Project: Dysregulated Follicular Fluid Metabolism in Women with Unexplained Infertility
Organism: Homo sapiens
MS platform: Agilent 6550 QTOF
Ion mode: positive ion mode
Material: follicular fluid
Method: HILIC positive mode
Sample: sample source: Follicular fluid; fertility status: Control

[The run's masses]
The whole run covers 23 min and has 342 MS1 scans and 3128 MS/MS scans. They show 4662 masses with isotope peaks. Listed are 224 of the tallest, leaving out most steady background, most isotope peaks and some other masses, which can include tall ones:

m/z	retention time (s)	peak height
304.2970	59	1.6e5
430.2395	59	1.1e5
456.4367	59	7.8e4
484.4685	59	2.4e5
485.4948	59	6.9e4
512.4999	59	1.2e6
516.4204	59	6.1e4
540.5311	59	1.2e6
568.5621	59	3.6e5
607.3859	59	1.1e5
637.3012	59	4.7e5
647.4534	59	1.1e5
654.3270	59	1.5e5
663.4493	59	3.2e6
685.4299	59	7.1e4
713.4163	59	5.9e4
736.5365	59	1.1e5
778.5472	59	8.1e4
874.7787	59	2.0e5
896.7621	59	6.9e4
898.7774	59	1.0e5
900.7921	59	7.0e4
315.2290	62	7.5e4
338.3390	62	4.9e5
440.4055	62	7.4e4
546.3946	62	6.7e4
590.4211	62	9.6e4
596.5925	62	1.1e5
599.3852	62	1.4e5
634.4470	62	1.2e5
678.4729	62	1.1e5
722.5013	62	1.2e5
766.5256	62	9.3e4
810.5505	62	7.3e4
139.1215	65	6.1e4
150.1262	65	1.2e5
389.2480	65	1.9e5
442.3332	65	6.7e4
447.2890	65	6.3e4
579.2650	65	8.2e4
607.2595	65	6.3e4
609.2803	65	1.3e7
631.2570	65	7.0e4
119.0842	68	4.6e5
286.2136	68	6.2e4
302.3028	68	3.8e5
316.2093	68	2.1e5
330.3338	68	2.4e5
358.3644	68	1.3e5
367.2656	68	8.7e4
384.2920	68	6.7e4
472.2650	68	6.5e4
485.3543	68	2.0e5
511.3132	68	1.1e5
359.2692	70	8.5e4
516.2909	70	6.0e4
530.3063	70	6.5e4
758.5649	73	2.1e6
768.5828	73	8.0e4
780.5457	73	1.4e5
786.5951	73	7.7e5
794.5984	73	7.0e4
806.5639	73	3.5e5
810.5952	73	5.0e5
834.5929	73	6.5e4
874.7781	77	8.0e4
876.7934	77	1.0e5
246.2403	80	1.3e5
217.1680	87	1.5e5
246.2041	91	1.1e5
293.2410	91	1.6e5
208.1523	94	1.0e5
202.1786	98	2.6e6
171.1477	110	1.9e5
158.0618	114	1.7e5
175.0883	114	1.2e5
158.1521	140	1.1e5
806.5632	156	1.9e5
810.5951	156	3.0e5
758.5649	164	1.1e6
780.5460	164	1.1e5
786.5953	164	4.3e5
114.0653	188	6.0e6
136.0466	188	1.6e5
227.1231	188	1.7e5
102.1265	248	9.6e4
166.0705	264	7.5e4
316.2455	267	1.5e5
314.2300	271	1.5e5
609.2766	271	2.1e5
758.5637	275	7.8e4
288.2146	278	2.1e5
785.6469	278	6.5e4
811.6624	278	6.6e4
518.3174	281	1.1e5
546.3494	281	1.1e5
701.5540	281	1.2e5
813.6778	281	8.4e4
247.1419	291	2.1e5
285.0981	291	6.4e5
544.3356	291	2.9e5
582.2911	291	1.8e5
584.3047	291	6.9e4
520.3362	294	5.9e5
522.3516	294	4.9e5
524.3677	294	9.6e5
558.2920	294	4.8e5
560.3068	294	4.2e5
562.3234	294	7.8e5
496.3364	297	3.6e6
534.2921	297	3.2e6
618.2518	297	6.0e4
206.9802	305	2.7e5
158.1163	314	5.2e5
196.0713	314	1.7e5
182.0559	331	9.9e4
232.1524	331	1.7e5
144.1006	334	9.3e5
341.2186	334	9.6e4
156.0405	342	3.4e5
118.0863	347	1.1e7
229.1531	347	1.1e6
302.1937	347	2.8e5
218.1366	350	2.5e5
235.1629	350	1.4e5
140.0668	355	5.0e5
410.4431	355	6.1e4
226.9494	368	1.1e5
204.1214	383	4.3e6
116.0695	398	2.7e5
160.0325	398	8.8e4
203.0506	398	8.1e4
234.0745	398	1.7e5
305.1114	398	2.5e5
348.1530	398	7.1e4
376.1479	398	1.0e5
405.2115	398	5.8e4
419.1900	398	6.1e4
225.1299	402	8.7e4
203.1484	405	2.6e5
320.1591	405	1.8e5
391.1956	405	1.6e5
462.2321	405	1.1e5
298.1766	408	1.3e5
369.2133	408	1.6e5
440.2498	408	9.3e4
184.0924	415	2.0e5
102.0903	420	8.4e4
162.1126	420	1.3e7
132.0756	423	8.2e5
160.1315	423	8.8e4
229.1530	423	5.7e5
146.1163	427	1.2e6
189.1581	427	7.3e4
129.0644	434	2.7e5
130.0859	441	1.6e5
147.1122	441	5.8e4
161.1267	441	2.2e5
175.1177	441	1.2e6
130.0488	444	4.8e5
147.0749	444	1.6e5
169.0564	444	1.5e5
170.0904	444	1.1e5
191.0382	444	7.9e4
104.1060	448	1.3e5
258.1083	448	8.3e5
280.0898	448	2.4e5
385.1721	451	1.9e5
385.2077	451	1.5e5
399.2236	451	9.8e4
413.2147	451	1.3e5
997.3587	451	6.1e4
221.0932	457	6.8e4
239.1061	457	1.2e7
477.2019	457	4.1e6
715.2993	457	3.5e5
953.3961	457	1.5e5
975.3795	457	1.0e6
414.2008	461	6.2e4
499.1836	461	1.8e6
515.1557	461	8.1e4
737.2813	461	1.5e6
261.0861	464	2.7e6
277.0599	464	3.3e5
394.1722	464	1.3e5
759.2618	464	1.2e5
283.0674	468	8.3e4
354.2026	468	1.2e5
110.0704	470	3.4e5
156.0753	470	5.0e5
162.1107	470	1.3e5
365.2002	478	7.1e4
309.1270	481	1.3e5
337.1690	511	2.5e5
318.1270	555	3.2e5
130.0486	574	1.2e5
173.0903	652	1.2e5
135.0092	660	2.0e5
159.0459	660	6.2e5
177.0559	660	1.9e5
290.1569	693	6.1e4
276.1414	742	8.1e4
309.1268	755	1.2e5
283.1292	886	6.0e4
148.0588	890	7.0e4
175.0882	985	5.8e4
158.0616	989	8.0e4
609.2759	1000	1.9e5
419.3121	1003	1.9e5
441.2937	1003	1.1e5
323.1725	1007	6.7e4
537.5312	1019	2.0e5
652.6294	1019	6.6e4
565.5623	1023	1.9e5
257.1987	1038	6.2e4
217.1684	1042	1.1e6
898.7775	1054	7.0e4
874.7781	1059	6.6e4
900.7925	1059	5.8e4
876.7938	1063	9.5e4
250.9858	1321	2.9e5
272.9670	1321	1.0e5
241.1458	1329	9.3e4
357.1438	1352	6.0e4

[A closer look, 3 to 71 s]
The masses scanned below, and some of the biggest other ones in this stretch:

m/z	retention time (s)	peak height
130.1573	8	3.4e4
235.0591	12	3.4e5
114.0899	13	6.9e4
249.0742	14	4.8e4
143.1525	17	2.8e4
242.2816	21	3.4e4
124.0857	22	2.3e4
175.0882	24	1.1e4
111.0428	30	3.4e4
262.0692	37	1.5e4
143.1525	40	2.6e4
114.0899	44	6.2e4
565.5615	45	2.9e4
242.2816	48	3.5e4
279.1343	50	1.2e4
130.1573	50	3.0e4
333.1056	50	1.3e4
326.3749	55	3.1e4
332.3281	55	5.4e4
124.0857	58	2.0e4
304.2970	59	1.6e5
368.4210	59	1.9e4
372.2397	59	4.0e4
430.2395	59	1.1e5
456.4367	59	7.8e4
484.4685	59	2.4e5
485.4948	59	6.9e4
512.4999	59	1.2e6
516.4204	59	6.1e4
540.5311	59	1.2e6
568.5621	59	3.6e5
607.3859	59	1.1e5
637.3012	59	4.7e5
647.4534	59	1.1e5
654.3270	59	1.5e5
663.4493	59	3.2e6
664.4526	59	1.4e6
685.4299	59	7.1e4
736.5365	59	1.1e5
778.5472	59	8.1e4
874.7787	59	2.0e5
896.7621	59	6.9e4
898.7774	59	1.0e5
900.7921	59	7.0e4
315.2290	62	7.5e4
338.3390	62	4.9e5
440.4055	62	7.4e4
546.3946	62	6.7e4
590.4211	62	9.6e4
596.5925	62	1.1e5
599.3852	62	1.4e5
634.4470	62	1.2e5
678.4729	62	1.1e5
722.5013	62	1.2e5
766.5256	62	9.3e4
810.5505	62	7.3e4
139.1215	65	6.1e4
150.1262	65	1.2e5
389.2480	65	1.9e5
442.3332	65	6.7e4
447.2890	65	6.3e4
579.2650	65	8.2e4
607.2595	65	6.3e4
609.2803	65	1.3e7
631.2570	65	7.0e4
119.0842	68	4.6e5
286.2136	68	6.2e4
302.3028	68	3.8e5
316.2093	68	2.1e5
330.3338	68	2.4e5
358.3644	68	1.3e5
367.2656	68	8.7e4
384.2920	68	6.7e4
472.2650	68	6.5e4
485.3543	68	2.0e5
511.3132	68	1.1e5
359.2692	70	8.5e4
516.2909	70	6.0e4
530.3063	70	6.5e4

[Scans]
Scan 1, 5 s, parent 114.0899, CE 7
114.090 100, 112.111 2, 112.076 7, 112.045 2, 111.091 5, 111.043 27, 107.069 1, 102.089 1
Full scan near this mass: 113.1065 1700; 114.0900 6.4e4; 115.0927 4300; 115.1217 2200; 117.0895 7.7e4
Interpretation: The ion is C6H12NO+. Possibly formed in the source.

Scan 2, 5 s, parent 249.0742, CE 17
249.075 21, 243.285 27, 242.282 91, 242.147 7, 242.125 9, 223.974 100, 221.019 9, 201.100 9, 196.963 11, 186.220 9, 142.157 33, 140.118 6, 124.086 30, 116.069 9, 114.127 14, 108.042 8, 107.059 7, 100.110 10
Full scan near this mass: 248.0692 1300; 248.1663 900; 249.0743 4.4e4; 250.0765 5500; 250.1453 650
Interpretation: Fragments with one fitting formula: 124.086 C6H10N3+, 116.069 C5H10NO2+, 107.059 C6H7N2+.

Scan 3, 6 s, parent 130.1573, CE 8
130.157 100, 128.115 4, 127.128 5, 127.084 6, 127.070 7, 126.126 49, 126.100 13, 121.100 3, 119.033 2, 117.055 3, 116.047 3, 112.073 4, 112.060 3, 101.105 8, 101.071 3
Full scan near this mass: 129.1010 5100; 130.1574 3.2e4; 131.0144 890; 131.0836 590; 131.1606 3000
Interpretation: Unassigned.

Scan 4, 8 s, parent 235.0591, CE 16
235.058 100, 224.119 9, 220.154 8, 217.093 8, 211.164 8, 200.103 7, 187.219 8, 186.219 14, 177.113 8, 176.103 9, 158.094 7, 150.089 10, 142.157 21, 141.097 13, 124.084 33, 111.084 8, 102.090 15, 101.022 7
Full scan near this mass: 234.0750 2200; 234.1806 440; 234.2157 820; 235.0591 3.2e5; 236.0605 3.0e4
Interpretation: Fragments with one fitting formula: 101.022 C4H5O3+.

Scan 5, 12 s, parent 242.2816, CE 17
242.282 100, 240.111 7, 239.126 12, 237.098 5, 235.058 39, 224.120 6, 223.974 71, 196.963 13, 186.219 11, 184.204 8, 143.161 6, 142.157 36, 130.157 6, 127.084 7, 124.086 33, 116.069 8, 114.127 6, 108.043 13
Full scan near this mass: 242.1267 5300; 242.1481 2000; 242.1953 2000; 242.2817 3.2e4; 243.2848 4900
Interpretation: Best ion formula, uncertain: C16H36N+.

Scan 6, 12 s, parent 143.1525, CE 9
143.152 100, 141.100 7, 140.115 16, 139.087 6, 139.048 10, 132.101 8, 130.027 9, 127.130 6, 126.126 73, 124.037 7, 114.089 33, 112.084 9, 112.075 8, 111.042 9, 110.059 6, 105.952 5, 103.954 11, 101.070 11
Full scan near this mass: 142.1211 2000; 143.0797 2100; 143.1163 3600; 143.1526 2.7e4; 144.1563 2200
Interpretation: Precursor loses NH3 to 126.126. Fragments with one fitting formula: 126.126 C8H16N+.

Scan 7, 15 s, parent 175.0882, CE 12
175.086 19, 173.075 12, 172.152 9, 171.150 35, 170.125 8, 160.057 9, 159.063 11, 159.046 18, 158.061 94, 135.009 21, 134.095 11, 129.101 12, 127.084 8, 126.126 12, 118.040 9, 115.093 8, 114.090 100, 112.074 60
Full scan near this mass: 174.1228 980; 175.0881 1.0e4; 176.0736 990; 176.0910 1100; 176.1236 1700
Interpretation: Precursor loses NH3 to 158.061. Candidate ion formulas, none certain: C7H15N2OS+, score 0.29.

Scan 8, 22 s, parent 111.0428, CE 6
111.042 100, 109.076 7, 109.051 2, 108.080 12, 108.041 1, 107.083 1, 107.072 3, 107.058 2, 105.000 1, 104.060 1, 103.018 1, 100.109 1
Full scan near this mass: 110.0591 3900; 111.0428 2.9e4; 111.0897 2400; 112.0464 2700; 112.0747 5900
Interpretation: No confident match or formula.

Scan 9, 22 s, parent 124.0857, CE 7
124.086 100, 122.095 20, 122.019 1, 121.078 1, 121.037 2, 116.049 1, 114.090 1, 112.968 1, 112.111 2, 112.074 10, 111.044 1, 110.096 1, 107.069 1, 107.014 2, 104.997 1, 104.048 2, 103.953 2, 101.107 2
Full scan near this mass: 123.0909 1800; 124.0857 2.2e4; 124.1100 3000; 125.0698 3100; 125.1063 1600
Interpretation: Best ion formula, uncertain: C6H10N3+. Another ion of the same compound would help confirm this.

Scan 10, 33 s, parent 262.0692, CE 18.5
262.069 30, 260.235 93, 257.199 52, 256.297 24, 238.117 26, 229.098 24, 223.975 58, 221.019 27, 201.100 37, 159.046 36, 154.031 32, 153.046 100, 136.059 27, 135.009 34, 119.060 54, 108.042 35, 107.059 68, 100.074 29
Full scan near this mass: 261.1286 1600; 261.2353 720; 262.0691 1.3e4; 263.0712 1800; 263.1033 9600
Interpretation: Fragments with one fitting formula: 107.059 C6H7N2+.

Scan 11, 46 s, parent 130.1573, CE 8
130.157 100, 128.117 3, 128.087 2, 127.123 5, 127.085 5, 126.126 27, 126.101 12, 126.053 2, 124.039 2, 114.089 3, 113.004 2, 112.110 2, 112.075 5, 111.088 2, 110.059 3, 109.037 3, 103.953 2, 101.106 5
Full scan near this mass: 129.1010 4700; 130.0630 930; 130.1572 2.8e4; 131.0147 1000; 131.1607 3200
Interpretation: Unknown.

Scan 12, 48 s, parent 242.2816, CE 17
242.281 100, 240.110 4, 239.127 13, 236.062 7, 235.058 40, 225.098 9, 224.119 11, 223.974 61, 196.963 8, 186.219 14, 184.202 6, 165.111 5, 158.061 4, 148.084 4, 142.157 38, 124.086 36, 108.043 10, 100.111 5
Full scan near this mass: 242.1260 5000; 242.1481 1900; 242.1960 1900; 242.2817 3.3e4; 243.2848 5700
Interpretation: Best ion formula, uncertain: C16H36N+.

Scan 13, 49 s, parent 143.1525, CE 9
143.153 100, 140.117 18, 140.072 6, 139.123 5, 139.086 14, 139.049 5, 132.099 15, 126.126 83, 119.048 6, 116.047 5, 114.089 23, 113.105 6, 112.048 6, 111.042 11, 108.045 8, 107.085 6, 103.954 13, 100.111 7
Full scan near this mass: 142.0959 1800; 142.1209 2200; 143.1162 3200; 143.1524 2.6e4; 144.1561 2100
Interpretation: Precursor loses NH3 to 126.126. Fragments with one fitting formula: 100.111 C6H14N+.

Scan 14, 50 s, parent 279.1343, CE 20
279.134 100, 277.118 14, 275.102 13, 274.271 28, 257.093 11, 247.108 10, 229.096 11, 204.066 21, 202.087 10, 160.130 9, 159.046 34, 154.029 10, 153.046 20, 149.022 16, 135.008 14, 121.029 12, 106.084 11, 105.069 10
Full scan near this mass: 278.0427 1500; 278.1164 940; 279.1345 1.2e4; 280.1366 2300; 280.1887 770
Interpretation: Precursor loses CH4O to 247.108. Fragments with one fitting formula: 105.069 C8H9+.

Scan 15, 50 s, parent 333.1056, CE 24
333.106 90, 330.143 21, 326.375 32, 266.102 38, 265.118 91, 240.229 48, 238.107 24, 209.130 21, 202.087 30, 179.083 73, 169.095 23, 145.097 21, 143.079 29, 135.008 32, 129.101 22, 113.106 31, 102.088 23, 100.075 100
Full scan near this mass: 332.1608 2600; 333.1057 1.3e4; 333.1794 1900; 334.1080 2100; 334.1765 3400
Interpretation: Fragments with one fitting formula: 113.106 C6H13N2+.

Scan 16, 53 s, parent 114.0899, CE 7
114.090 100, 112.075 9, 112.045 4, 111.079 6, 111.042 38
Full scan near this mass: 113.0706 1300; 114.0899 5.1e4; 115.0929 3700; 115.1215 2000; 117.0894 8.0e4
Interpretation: Best ion formula, uncertain: C6H12NO+. Possibly formed in the source.

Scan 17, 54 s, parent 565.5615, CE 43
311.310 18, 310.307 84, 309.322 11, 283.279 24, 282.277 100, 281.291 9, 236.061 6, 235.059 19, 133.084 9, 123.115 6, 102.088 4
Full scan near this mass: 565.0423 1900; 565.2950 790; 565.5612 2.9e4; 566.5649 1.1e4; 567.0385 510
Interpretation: Tentatively N-[2-(hexadecanoylamino)ethyl]octadecanamide, CCCCCCCCCCCCCCCCCC(=O)NCCNC(=O)CCCCCCCCCCCCCCC or a related isomer (C36H72N2O2, [M+H]+). (p = 0.65).
Peak formulas, by exact mass: 310.307 C20H40NO+; 309.322 C20H41N2+; 282.277 C18H36NO+; 123.115 C9H15+

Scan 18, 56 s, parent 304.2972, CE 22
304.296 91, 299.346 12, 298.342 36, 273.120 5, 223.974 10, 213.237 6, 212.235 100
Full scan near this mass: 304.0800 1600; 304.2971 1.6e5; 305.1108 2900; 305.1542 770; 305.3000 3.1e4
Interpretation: Tentatively Benzododecinium, CCCCCCCCCCCC[N+](C)(C)Cc1ccccc1 or a related isomer (C21H38N, [M]+). (p = 0.58).
Peak formulas, by exact mass: 304.296 C21H38N+ precursor; 212.235 C14H30N+ loss of C7H8

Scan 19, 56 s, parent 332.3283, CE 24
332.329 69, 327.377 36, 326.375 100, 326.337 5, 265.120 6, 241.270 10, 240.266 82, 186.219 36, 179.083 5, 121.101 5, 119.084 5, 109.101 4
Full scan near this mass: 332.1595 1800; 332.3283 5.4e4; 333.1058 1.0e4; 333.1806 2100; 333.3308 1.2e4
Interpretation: The ion is C23H42N+.

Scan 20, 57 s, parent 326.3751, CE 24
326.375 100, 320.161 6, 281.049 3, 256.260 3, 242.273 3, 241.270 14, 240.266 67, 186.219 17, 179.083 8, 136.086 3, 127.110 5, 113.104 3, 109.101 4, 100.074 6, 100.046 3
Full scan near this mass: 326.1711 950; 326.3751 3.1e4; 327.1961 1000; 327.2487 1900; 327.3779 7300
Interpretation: Best ion formula, uncertain: C22H48N+. (p = 0.86).
Ranked candidates for C22H48N [M]+: Didecyl-dimethylammonium, CCCCCCCCCC[N+](C)(C)CCCCCCCCCC: 13%; butyl(trihexyl)azanium, CCCCCC[N+](CCCC)(CCCCCC)CCCCCC: 4%; other: 83%
Peak formulas, by exact mass: 326.375 C22H48N+ precursor; 240.266 C16H34N+ loss of C6H14; 186.219 C12H28N+

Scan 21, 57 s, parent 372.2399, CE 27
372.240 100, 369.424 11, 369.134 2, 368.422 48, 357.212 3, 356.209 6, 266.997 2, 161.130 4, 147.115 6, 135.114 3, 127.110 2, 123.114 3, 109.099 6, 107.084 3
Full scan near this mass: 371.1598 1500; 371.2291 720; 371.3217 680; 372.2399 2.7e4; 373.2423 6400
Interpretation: The ion is C25H30N3+. This scan alone may not settle the call.

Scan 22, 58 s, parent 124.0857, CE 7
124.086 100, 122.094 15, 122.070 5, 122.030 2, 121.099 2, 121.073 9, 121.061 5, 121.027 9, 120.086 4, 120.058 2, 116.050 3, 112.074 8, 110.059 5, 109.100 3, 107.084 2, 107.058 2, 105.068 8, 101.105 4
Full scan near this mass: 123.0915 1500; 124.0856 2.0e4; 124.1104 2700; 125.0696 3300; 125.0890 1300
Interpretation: Best ion formula, uncertain: C6H10N3+. Another ion of the same compound would help confirm this.

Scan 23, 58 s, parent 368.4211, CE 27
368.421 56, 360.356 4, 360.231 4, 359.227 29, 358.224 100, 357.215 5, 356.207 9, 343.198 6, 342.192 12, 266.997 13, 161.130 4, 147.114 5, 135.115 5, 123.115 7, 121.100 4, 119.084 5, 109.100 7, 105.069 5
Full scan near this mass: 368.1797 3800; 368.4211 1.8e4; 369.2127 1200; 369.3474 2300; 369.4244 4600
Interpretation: The ion is C25H54N+. This scan alone may not settle the call. Much of the strong signal is not assigned to this ion.

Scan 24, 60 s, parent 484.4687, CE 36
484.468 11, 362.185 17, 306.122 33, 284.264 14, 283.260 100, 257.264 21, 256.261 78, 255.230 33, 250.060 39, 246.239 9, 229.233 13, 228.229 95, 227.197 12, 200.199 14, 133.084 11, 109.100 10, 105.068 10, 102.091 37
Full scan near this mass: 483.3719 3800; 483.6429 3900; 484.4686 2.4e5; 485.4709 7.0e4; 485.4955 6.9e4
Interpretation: Best ion formula, uncertain: C30H62NO3+. (p = 0.68).
Peak formulas, by exact mass: 484.468 C30H62NO3+ precursor; 283.260 C18H35O2+; 256.261 C16H34NO+; 255.230 C16H31O2+; 228.229 C14H30NO+; 200.199 C12H26NO+; 109.100 C8H13+; 105.068 C8H9+; 102.091 C5H12NO+

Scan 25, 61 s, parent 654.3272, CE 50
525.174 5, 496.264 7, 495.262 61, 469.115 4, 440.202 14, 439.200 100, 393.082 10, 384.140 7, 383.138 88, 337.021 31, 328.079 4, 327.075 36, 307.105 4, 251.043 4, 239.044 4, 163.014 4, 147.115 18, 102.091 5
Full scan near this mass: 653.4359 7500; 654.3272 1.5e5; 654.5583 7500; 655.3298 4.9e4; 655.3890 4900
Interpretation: Best ion formula, uncertain: C33H54NO8P2+. Another ion of the same compound would help confirm this. (p = 0.69).
Peak formulas, by exact mass: 525.174 C25H35O8P2+; 469.115 C21H27O8P2+; 439.200 C22H35NO4P2+•; 393.082 C15H23O8P2+; 383.138 C18H27NO4P2+•; 337.021 C11H15O8P2+; 327.075 C18H16O4P+; 307.105 C9H25O7P2+; 239.044 C11H12O4P+; 163.014 C5H8O4P+; 147.115 C11H15+

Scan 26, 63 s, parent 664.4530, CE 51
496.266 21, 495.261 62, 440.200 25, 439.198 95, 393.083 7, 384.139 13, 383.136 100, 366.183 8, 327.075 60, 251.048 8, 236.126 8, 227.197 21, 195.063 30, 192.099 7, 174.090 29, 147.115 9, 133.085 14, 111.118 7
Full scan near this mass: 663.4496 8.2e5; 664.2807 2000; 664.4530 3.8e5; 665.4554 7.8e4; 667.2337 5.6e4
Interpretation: Likely Tris(2,4-di-tert-butylphenyl)phosphate, CC(C)(C)c1ccc(OP(=O)(Oc2ccc(C(C)(C)C)cc2C(C)(C)C)Oc2ccc(C(C)(C)C)cc2C(C)(C)C)c(C(C)(C)C)c1 (C42H63O4P, [M+H]+). What was isolated is the M+1 isotope of that ion. (p = 0.77)

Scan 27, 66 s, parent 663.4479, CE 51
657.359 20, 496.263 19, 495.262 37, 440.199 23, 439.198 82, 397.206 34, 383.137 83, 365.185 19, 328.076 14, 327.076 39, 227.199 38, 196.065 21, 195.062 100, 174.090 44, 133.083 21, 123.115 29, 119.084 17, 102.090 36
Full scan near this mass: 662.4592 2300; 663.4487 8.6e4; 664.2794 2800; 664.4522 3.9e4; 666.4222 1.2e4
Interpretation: Best ion formula, uncertain: C42H64O4P+.

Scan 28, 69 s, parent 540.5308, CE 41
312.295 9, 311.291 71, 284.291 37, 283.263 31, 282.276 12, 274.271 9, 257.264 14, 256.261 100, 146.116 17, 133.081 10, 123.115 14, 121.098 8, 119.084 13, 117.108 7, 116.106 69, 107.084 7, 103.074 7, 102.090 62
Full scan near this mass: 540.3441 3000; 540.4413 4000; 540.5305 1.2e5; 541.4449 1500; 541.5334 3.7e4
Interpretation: Best ion formula, uncertain: C34H70NO3+. (p = 0.83).
Peak formulas, by exact mass: 311.291 C20H39O2+; 284.291 C18H38NO+; 282.276 C18H36NO+; 274.271 C16H36NO2+; 256.261 C16H34NO+; 146.116 C7H16NO2+; 119.084 C9H11+; 116.106 C6H14NO+; 107.084 C8H11+; 103.074 C5H11O2+; 102.090 C5H12NO+

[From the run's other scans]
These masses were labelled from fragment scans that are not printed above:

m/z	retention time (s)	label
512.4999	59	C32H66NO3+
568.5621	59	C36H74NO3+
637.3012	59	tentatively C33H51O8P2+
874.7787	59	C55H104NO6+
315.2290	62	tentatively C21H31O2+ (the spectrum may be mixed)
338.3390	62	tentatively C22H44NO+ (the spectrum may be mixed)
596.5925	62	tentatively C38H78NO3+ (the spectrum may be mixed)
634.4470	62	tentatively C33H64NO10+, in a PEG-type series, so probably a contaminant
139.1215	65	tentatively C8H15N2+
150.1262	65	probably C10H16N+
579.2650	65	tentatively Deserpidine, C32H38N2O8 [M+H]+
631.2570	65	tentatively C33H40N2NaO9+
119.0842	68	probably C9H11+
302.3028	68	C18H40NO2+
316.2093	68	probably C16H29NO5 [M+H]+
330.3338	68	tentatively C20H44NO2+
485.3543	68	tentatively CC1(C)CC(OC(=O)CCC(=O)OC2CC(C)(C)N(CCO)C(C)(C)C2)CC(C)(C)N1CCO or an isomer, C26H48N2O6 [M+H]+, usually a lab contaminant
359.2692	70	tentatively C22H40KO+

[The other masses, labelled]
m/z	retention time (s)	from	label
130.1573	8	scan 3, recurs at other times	unknown (perhaps background, or a peak's tail)
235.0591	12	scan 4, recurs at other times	unknown (perhaps background, or a peak's tail)
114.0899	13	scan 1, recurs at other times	probably C6H12NO+ (perhaps background, or a peak's tail)
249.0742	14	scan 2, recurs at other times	unknown (perhaps background, or a peak's tail)
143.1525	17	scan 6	unknown
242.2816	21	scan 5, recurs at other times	tentatively C16H36N+ (perhaps background, or a peak's tail)
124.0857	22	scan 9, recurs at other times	tentatively C6H10N3+ (perhaps background, or a peak's tail)
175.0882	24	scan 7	unknown
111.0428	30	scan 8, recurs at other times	unknown (perhaps background, or a peak's tail)
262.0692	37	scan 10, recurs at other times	unknown (perhaps background, or a peak's tail)
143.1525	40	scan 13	unknown
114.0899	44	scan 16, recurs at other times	tentatively C6H12NO+ (perhaps background, or a peak's tail)
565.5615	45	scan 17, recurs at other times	tentatively N-[2-(hexadecanoylamino)ethyl]octadecanamide or an isomer, C36H72N2O2 [M+H]+, usually a lab contaminant (perhaps background, or a peak's tail)
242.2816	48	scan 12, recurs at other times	tentatively C16H36N+ (perhaps background, or a peak's tail)
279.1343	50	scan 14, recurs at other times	unknown (perhaps background, or a peak's tail)
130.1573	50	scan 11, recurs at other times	unknown (perhaps background, or a peak's tail)
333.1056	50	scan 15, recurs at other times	unknown (perhaps background, or a peak's tail)
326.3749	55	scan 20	tentatively C22H48N+
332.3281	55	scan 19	probably C23H42N+
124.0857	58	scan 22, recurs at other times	tentatively C6H10N3+ (perhaps background, or a peak's tail)
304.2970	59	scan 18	tentatively Benzododecinium or an isomer, C21H38N [M]+, usually a lab contaminant
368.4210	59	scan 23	probably C25H54N+ (the spectrum may be mixed)
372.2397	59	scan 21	probably C25H30N3+
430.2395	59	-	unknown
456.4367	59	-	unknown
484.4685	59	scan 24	tentatively C30H62NO3+
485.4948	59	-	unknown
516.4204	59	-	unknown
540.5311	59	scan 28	tentatively C34H70NO3+
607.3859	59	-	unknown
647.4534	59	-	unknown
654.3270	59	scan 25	tentatively C33H54NO8P2+
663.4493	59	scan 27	tentatively C42H64O4P+
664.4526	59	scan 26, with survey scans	probably an isotope peak of 663.4493
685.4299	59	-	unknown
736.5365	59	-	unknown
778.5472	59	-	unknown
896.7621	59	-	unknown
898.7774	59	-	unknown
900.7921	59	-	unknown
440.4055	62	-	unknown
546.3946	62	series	likely a PEG-type polymer or detergent, in a series 44.026 Da apart in neutral mass
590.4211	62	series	likely a PEG-type polymer or detergent, in a series 44.026 Da apart in neutral mass
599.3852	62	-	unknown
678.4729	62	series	likely a PEG-type polymer or detergent, in a series 44.026 Da apart in neutral mass
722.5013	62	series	likely a PEG-type polymer or detergent, in a series 44.026 Da apart in neutral mass
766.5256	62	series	likely a PEG-type polymer or detergent, in a series 44.026 Da apart in neutral mass
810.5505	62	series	likely a PEG-type polymer or detergent, in a series 44.026 Da apart in neutral mass
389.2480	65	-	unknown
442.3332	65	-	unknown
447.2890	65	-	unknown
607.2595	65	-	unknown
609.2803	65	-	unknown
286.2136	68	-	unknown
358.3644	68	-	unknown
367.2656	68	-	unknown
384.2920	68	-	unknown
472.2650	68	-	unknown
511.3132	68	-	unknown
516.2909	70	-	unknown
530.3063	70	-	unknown